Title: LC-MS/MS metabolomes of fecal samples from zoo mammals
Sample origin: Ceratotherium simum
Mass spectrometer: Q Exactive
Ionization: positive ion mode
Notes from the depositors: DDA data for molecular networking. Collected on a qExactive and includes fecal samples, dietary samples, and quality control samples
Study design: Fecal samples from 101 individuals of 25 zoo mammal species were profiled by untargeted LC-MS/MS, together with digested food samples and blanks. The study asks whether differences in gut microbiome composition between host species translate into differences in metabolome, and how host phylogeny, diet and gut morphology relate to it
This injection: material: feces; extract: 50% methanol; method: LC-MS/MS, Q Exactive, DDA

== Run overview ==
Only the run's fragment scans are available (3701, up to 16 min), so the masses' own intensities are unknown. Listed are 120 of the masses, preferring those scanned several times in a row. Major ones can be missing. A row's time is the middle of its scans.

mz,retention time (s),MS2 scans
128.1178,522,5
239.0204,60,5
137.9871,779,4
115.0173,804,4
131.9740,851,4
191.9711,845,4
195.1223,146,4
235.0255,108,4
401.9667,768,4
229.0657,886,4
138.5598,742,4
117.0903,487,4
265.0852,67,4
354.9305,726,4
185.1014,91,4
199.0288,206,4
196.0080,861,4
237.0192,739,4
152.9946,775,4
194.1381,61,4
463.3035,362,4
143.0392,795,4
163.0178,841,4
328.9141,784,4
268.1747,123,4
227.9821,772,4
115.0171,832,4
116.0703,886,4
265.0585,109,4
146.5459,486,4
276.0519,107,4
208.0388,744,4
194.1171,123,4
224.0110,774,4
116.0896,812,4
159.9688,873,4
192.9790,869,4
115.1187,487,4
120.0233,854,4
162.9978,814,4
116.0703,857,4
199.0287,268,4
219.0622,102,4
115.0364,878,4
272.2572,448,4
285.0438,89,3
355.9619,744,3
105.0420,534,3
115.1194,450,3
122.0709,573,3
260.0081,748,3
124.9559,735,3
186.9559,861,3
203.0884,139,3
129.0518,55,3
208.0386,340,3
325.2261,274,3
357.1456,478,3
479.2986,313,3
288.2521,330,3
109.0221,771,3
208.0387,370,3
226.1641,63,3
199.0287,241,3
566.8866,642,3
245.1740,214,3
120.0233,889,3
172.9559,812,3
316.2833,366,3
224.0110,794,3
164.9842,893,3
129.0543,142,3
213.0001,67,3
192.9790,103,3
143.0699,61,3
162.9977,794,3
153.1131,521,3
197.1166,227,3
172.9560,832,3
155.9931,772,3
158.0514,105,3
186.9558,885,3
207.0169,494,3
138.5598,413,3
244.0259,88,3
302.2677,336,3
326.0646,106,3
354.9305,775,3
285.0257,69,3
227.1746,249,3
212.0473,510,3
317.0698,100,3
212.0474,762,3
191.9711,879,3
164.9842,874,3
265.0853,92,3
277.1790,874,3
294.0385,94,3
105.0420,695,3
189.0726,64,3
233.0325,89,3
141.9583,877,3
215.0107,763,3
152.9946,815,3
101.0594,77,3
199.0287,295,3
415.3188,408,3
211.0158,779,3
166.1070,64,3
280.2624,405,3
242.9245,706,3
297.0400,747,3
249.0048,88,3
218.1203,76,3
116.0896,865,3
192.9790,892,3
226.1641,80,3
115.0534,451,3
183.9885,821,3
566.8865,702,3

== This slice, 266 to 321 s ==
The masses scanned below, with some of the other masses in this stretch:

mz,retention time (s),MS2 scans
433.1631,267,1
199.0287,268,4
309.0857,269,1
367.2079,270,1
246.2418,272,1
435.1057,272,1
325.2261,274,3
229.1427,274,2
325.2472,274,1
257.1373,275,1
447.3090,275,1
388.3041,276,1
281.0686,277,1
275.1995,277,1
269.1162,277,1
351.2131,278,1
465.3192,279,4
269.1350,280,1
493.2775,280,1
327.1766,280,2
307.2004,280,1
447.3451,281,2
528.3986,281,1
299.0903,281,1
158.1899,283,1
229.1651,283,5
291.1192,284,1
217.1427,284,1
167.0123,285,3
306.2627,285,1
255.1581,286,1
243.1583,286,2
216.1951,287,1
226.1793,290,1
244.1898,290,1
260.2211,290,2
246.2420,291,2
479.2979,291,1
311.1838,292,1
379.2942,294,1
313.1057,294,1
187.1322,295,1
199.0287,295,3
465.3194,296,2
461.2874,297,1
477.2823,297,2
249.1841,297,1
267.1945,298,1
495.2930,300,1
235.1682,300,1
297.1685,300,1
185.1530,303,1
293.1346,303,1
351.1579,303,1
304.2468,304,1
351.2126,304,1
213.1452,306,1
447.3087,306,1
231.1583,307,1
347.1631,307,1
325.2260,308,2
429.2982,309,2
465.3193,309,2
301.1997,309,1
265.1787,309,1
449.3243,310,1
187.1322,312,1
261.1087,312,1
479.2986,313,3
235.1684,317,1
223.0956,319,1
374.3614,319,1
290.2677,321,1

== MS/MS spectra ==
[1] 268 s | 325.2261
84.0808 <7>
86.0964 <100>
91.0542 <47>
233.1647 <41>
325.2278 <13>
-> [M]+, C21H29N2O, CC[N+](CC)(CC(=O)Nc1c(C)cccc1C)Cc1ccccc1, Denatonium [level 2]. Compound class: Carboxylic acids and derivatives.
Annotated peaks:
  84.0808 C5H10N+
  86.0964 C5H12N+
  91.0542 C7H7+ benzyl/tropylium
  233.1647 C14H21N2O+
  325.2278 C21H29N2O+ precursor

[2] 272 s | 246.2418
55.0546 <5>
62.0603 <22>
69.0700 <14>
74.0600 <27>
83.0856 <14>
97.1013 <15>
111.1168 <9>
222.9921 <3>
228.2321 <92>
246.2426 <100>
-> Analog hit: N-(10-hydroxy-10-methylundecyl)acetamide | CC(=O)NCCCCCCCCCC(C)(C)O | [M+H]+ | delta +2.0157 | +H2. That gives C14H31NO2 ([M+H]+). Treat the relationship as a lead only.
Annotated peaks:
  55.0546 C4H7+
  62.0603 C2H8NO+
  69.0700 C5H9+
  74.0600 C3H8NO+
  83.0856 C6H11+
  97.1013 C7H13+
  111.1168 C8H15+
  228.2321 C14H30NO+
  246.2426 C14H32NO2+ precursor

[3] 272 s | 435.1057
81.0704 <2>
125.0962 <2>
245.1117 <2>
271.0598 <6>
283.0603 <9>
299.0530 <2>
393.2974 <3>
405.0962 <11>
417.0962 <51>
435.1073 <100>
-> Ion formula probably C24H19O8+.
Annotated peaks:
  271.0598 C15H11O5+
  283.0603 C16H11O5+
  405.0962 C23H17O7+
  417.0962 C24H17O7+
  435.1073 C24H19O8+ precursor
Possible structures for C24H18O8 [M+H]+ (probability):
  0.44 Knipholone, COc1cc(O)c(-c2c(C)cc(O)c3c2C(=O)c2cccc(O)c2C3=O)c(O)c1C(C)=O
  0.56 none of these

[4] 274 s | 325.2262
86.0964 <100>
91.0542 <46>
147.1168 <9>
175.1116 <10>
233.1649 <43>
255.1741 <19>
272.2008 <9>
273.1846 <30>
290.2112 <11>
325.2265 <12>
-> [M]+ of C21H29N2O, probably Denatonium, CC[N+](CC)(CC(=O)Nc1c(C)cccc1C)Cc1ccccc1.
Annotated peaks:
  86.0964 C5H12N+
  91.0542 C7H7+ benzyl/tropylium
  147.1168 C11H15+
  175.1116 C12H15O+
  233.1649 C14H21N2O+
  255.1741 C18H23O+
  272.2008 C18H26NO+
  325.2265 C21H29N2O+ precursor
Possible structures for C21H29N2O [M]+ (probability):
  0.83 Denatonium, CC[N+](CC)(CC(=O)Nc1c(C)cccc1C)Cc1ccccc1
  0.17 none of these

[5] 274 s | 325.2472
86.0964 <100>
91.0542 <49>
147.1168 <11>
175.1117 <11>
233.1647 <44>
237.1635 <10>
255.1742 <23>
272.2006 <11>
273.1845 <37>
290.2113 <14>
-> Losses from the precursor: H2O + NH3 to 290.2113. Small ions: 147.1168 C11H15+, 91.0542 C7H7+, 86.0964 C5H12N+. Often a marker: 91.0542 (benzyl or tropylium), 86.0964 (leucine or isoleucine immonium); isomers are possible. Formula candidates: C18H33N2O3+, score 0.11. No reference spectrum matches.

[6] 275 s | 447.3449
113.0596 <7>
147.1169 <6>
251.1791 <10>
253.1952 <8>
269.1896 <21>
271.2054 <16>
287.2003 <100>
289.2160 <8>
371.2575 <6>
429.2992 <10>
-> Ion formula probably C28H47O4+. A better scan would help confirm this.
Annotated peaks:
  113.0596 C6H9O2+
  147.1169 C11H15+
  271.2054 C19H27O+
  287.2003 C19H27O2+
  289.2160 C19H29O2+

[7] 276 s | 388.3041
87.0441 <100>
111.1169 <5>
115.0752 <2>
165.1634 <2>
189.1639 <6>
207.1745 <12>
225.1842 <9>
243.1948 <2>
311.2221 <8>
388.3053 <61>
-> Ion formula probably C21H42NO5+.
Annotated peaks:
  87.0441 C4H7O2+
  111.1169 C8H15+
  189.1639 C14H21+
  207.1745 C14H23O+
  225.1842 C14H25O2+
  311.2221 C18H31O4+
  388.3053 C21H42NO5+ precursor

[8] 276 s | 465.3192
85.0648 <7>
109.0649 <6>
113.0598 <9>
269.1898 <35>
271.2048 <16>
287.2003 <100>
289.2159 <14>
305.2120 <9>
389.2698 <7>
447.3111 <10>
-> Ion formula C27H45O6+; adduct and structure open. Class: Steroids and steroid derivatives.
Annotated peaks:
  85.0648 C5H9O+
  109.0649 C7H9O+
  113.0598 C6H9O2+
  271.2048 C19H27O+
  287.2003 C19H27O2+
  289.2159 C19H29O2+
  305.2120 C19H29O3+
  389.2698 C24H37O4+
  447.3111 C27H43O5+

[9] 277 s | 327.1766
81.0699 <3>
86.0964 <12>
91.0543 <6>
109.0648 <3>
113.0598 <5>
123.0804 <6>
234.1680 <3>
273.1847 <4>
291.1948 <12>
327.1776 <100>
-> Small ions: 123.0804 C8H11O+, 113.0598 C6H9O2+, 109.0648 C7H9O+, 91.0543 C7H7+, 86.0964 C5H12N+, 81.0699 C6H9+. Often a marker: 91.0543 (benzyl or tropylium), 86.0964 (leucine or isoleucine immonium); isomers are possible. Formula: undetermined. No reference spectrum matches.

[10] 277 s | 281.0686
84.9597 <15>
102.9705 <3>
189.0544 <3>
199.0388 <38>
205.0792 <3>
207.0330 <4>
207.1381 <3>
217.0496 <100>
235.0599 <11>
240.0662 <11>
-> Formula candidates: C13H14ClN2O3+, score 0.09. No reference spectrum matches.

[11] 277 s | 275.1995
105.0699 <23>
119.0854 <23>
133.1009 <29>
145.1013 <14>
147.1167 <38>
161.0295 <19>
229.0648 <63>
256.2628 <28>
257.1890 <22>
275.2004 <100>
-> Ion formula C18H27O2+; adduct and structure open.
Annotated peaks:
  105.0699 C8H9+
  119.0854 C9H11+
  133.1009 C10H13+
  145.1013 C11H13+
  147.1167 C11H15+
  257.1890 C18H25O+
  275.2004 C18H27O2+ precursor

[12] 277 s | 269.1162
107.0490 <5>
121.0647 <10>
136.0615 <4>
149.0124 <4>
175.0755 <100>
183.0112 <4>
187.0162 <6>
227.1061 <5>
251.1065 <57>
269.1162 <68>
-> Ion formula C17H17O3+; adduct and structure open.
Annotated peaks:
  107.0490 C7H7O+
  121.0647 C8H9O+
  175.0755 C11H11O2+
  227.1061 C15H15O2+
  251.1065 C17H15O2+
  269.1162 C17H17O3+ precursor

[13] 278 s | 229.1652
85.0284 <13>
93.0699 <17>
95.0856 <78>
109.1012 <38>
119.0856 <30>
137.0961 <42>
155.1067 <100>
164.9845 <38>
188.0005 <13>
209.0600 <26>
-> Ion formula C10H21N4O2+; adduct and structure open. A better scan would help confirm this.
Annotated peaks:
  85.0284 C4H5O2+
  93.0699 C7H9+
  95.0856 C7H11+
  109.1012 C8H13+
Possible structures for C5H10N2O [2M+H]+ (probability):
  0.15 N-Nitrosopiperidine (NPIP), O=NN1CCCCC1
  0.06 1,3-Dimethyl-2-imidazolidinone, CN1CCN(C)C1=O
  0.79 none of these

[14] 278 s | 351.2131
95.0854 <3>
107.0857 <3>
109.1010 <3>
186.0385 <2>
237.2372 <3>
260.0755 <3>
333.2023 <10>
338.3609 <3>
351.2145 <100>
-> Ion formula probably C18H32NaO5+.

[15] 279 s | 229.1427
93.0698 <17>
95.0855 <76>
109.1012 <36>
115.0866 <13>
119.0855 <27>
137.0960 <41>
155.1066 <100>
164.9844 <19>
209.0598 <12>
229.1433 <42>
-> Likely formula C12H20O4 ([M+H]+, ion C12H21O4+).
Annotated peaks:
  93.0698 C7H9+
  95.0855 C7H11+
  109.1012 C8H13+
  119.0855 C9H11+
  137.0960 C9H13O+
  155.1066 C9H15O2+
  229.1433 C12H21O4+ precursor

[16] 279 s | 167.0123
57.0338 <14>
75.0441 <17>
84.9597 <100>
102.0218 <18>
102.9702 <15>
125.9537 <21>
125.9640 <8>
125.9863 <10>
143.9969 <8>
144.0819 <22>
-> Reads as calcium adduct ion (CaC5H7N2O2+).

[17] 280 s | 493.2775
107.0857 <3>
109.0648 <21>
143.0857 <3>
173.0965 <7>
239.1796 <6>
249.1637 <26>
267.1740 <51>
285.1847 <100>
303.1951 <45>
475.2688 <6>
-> Ion formula C27H41O8+; adduct and structure open. Class: Steroids and steroid derivatives.
Annotated peaks:
  109.0648 C7H9O+
  173.0965 C12H13O+
  239.1796 C18H23+
  249.1637 C19H21+
  267.1740 C19H23O+
  285.1847 C19H25O2+
  303.1951 C19H27O3+
  475.2688 C27H39O7+

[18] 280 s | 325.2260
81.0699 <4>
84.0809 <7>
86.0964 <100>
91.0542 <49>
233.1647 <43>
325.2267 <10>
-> [M]+ of C21H29N2O: Denatonium, CC[N+](CC)(CC(=O)Nc1c(C)cccc1C)Cc1ccccc1. Class: Carboxylic acids and derivatives.
Annotated peaks:
  81.0699 C6H9+
  84.0809 C5H10N+
  86.0964 C5H12N+
  91.0542 C7H7+ benzyl/tropylium
  233.1647 C14H21N2O+
  325.2267 C21H29N2O+ precursor
Possible structures for C21H29N2O [M]+ (probability):
  0.90 Denatonium, CC[N+](CC)(CC(=O)Nc1c(C)cccc1C)Cc1ccccc1
  0.10 none of these

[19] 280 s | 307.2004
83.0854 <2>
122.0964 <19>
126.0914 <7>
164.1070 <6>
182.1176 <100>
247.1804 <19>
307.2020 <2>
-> Ion formula probably C17H27N2O3+.
Annotated peaks:
  122.0964 C8H12N+
  126.0914 C7H12NO+
  164.1070 C10H14NO+
  182.1176 C10H16NO2+
  247.1804 C15H23N2O+
  307.2020 C17H27N2O3+ precursor

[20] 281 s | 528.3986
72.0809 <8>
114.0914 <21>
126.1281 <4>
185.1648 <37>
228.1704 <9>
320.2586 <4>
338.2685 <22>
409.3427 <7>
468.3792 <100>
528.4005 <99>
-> Likely formula C28H53N3O6 ([M+H]+, ion C28H54N3O6+).
Annotated peaks:
  72.0809 C4H10N+
  114.0914 C6H12NO+
  185.1648 C10H21N2O+
  228.1704 C11H22N3O2+
  320.2586 C20H34NO2+
  338.2685 C20H36NO3+
  409.3427 C24H45N2O3+
  468.3792 C26H50N3O4+
  528.4005 C28H54N3O6+ precursor

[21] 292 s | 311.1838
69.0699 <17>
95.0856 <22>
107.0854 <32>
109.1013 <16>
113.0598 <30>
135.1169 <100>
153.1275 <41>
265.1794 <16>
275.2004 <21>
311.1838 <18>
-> Ion formula C17H27O5+; adduct and structure open.
Annotated peaks:
  69.0699 C5H9+
  95.0856 C7H11+
  107.0854 C8H11+
  109.1013 C8H13+
  113.0598 C6H9O2+
  135.1169 C10H15+
  153.1275 C10H17O+
  265.1794 C16H25O3+
  311.1838 C17H27O5+ precursor

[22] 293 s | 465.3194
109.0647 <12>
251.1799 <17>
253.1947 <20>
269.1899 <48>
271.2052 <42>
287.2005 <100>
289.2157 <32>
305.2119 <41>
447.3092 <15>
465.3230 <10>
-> Ion formula C27H45O6+; adduct and structure open. Class: Steroids and steroid derivatives.
Annotated peaks:
  109.0647 C7H9O+
  251.1799 C19H23+
  253.1947 C19H25+
  271.2052 C19H27O+
  287.2005 C19H27O2+
  289.2157 C19H29O2+
  305.2119 C19H29O3+
  447.3092 C27H43O5+
  465.3230 C27H45O6+ precursor

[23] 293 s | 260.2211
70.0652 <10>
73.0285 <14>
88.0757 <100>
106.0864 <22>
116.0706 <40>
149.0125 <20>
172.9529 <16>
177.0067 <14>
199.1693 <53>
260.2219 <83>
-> Ion formula C14H30NO3+; adduct and structure open.
Annotated peaks:
  70.0652 C4H8N+
  73.0285 C3H5O2+
  88.0757 C4H10NO+
  106.0864 C4H12NO2+
  116.0706 C5H10NO2+
  199.1693 C12H23O2+
  260.2219 C14H30NO3+ precursor

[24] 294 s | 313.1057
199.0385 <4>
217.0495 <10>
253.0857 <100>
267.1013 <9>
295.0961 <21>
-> Ion formula C18H17O5+; adduct and structure open.
Annotated peaks:
  199.0385 C12H7O3+
  217.0495 C12H9O4+
  253.0857 C16H13O3+
  267.1013 C17H15O3+
  295.0961 C18H15O4+

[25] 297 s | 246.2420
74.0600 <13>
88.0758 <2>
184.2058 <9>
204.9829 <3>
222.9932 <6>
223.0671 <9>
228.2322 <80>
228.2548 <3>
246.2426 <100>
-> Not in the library, but it fragments like N-(10-hydroxy-10-methylundecyl)acetamide (CC(=O)NCCCCCCCCCC(C)(C)O) offset by +2.0157 = +H2. That gives C14H31NO2 ([M+H]+). Suggests two more hydrogens (a reduced form). The link is tentative.
Annotated peaks:
  74.0600 C3H8NO+
  184.2058 C12H26N+
  228.2322 C14H30NO+
  246.2426 C14H32NO2+ precursor

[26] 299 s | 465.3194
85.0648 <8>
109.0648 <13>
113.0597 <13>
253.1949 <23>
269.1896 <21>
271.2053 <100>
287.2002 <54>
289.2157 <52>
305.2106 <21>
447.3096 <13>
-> Ion formula C27H45O6+; adduct and structure open.
Annotated peaks:
  85.0648 C5H9O+
  109.0648 C7H9O+
  113.0597 C6H9O2+
  253.1949 C19H25+
  271.2053 C19H27O+
  287.2002 C19H27O2+
  289.2157 C19H29O2+
  305.2106 C19H29O3+
  447.3096 C27H43O5+

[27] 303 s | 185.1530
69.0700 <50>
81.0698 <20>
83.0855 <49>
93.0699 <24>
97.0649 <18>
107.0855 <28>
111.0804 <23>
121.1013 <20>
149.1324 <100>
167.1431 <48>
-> Formula C11H20O2, ion [M+H]+. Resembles delta-Undecalactone (CCCCCCC1CCCC(=O)O1) but not peak for peak; possibly an isomer. Could also be gamma-Undecalactone (CCCCCCCC1CCC(=O)O1). (Organoheterocyclic compounds > Lactones).
Annotated peaks:
  81.0698 C6H9+
  83.0855 C6H11+
  93.0699 C7H9+
  97.0649 C6H9O+
  107.0855 C8H11+
  111.0804 C7H11O+
  121.1013 C9H13+
  149.1324 C11H17+
  167.1431 C11H19O+

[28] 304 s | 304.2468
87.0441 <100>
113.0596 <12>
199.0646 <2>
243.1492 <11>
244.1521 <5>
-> Ion formula probably C16H34NO4+.
Annotated peaks:
  87.0441 C4H7O2+
  113.0596 C6H9O2+

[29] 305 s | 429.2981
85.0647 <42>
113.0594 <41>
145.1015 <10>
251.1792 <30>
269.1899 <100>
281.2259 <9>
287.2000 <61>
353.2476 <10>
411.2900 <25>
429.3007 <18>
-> Ion formula C27H41O4+; adduct and structure open. Class: Steroids and steroid derivatives.
Annotated peaks:
  85.0647 C5H9O+
  113.0594 C6H9O2+
  145.1015 C11H13+
  251.1792 C19H23+
  269.1899 C19H25O+
  281.2259 C21H29+
  287.2000 C19H27O2+
  353.2476 C24H33O2+
  411.2900 C27H39O3+
  429.3007 C27H41O4+ precursor

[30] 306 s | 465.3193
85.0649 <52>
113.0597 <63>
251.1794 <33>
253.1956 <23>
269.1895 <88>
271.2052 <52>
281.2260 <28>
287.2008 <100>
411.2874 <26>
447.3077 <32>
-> Ion formula C27H45O6+; adduct and structure open. Class: Steroids and steroid derivatives.
Annotated peaks:
  85.0649 C5H9O+
  113.0597 C6H9O2+
  251.1794 C19H23+
  253.1956 C19H25+
  271.2052 C19H27O+
  287.2008 C19H27O2+

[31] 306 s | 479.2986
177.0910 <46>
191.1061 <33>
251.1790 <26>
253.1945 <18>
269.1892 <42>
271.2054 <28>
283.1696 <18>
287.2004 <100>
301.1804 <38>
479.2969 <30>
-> Ion formula C27H43O7+; adduct and structure open.
Annotated peaks:
  177.0910 C11H13O2+
  191.1061 C12H15O2+
  251.1790 C19H23+
  253.1945 C19H25+
  269.1892 C19H25O+
  271.2054 C19H27O+
  287.2004 C19H27O2+
  301.1804 C19H25O3+
  479.2969 C27H43O7+ precursor

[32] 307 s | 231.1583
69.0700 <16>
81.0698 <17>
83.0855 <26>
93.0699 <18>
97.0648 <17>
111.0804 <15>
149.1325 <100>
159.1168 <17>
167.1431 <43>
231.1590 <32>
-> Likely formula C12H22O4 ([M+H]+, ion C12H23O4+). Class: Fatty Acyls.
Annotated peaks:
  69.0700 C5H9+
  81.0698 C6H9+
  83.0855 C6H11+
  93.0699 C7H9+
  97.0648 C6H9O+
  111.0804 C7H11O+
  149.1325 C11H17+
  159.1168 C12H15+
  167.1431 C11H19O+
  231.1590 C12H23O4+ precursor
Possible structures for C12H22O4 [M+H]+ (probability):
  0.40 Dodecanedioic acid, O=C(O)CCCCCCCCCCC(=O)O
  0.60 none of these

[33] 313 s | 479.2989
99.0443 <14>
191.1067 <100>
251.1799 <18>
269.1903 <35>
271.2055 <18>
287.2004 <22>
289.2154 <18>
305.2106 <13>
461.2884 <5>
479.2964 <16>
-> Ion formula C27H43O7+; adduct and structure open.
Annotated peaks:
  99.0443 C5H7O2+
  191.1067 C12H15O2+
  251.1799 C19H23+
  269.1903 C19H25O+
  271.2055 C19H27O+
  287.2004 C19H27O2+
  289.2154 C19H29O2+
  305.2106 C19H29O3+
  461.2884 C27H41O6+
  479.2964 C27H43O7+ precursor

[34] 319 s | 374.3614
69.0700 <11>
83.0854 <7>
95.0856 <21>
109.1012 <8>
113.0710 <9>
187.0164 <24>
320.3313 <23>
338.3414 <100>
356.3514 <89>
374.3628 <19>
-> Likely formula C22H47NO3 ([M+H]+, ion C22H48NO3+).
Annotated peaks:
  69.0700 C5H9+
  83.0854 C6H11+
  95.0856 C7H11+
  109.1012 C8H13+
  320.3313 C22H42N+
  338.3414 C22H44NO+
  356.3514 C22H46NO2+
  374.3628 C22H48NO3+ precursor

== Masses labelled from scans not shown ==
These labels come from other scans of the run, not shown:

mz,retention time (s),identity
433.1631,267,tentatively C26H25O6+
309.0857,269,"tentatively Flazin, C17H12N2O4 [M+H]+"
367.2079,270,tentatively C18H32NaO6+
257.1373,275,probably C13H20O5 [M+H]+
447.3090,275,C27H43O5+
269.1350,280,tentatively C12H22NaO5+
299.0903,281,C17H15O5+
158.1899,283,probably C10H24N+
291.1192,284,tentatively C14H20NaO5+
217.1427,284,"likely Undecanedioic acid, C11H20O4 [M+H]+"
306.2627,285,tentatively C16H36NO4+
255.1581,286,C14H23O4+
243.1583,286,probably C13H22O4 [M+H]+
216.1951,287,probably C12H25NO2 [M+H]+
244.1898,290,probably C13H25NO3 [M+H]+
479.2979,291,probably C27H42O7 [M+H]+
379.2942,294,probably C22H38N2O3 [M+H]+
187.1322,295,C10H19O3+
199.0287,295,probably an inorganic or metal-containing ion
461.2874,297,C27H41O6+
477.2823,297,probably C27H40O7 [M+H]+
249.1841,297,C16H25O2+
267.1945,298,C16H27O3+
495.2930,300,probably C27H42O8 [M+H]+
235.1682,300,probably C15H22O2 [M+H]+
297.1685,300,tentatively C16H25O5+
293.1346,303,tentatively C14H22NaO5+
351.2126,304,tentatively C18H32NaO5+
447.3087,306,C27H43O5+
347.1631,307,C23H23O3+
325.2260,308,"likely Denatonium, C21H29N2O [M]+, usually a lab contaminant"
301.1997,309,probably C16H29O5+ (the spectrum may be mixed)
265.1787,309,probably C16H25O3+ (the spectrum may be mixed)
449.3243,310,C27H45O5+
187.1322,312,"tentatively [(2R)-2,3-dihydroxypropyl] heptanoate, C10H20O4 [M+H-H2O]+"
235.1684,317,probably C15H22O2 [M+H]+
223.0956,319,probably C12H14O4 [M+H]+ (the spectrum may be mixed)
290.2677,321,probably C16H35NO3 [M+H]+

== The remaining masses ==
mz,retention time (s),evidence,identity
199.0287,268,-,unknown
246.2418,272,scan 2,probably C14H31NO2 [M+H]+
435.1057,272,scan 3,tentatively C24H19O8+
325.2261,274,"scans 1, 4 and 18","putatively Denatonium, C21H29N2O [M]+, usually a lab contaminant"
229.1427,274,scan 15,probably C12H20O4 [M+H]+
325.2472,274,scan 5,unknown
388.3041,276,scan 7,tentatively C21H42NO5+
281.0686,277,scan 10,unknown
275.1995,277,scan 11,C18H27O2+
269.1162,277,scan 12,C17H17O3+
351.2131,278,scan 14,tentatively C18H32NaO5+
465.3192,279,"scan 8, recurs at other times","C27H45O6+ (perhaps background, or a peak's tail)"
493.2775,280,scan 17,C27H41O8+
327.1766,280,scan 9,unknown
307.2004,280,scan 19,tentatively C17H27N2O3+
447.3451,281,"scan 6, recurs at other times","tentatively C28H47O4+ (perhaps background, or a peak's tail)"
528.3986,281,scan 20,probably C28H53N3O6 [M+H]+
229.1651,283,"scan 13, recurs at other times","probably C10H21N4O2+ (perhaps background, or a peak's tail)"
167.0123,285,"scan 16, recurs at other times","probably a calcium adduct ion (perhaps background, or a peak's tail)"
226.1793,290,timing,probably [M+H-H2O]+ of the molecule that gives 244.1898 (C13H25NO3)
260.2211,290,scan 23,C14H30NO3+
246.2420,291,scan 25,probably C14H31NO2 [M+H]+
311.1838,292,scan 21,C17H27O5+
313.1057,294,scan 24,C18H17O5+
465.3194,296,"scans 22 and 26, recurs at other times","C27H45O6+ (perhaps background, or a peak's tail)"
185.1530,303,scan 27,"tentatively delta-Undecalactone or an isomer, C11H20O2 [M+H]+"
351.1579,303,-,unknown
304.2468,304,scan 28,tentatively C16H34NO4+
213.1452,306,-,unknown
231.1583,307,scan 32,probably C12H22O4 [M+H]+
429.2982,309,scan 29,C27H41O4+
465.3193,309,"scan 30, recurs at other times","C27H45O6+ (perhaps background, or a peak's tail)"
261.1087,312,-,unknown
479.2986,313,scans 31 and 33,C27H43O7+
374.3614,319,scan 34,probably C22H47NO3 [M+H]+

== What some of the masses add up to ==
- At 290 s, 2 masses probably come from one molecule, C13H25NO3: 244.1898 [M+H]+ and 226.1793 [M+H-H2O]+.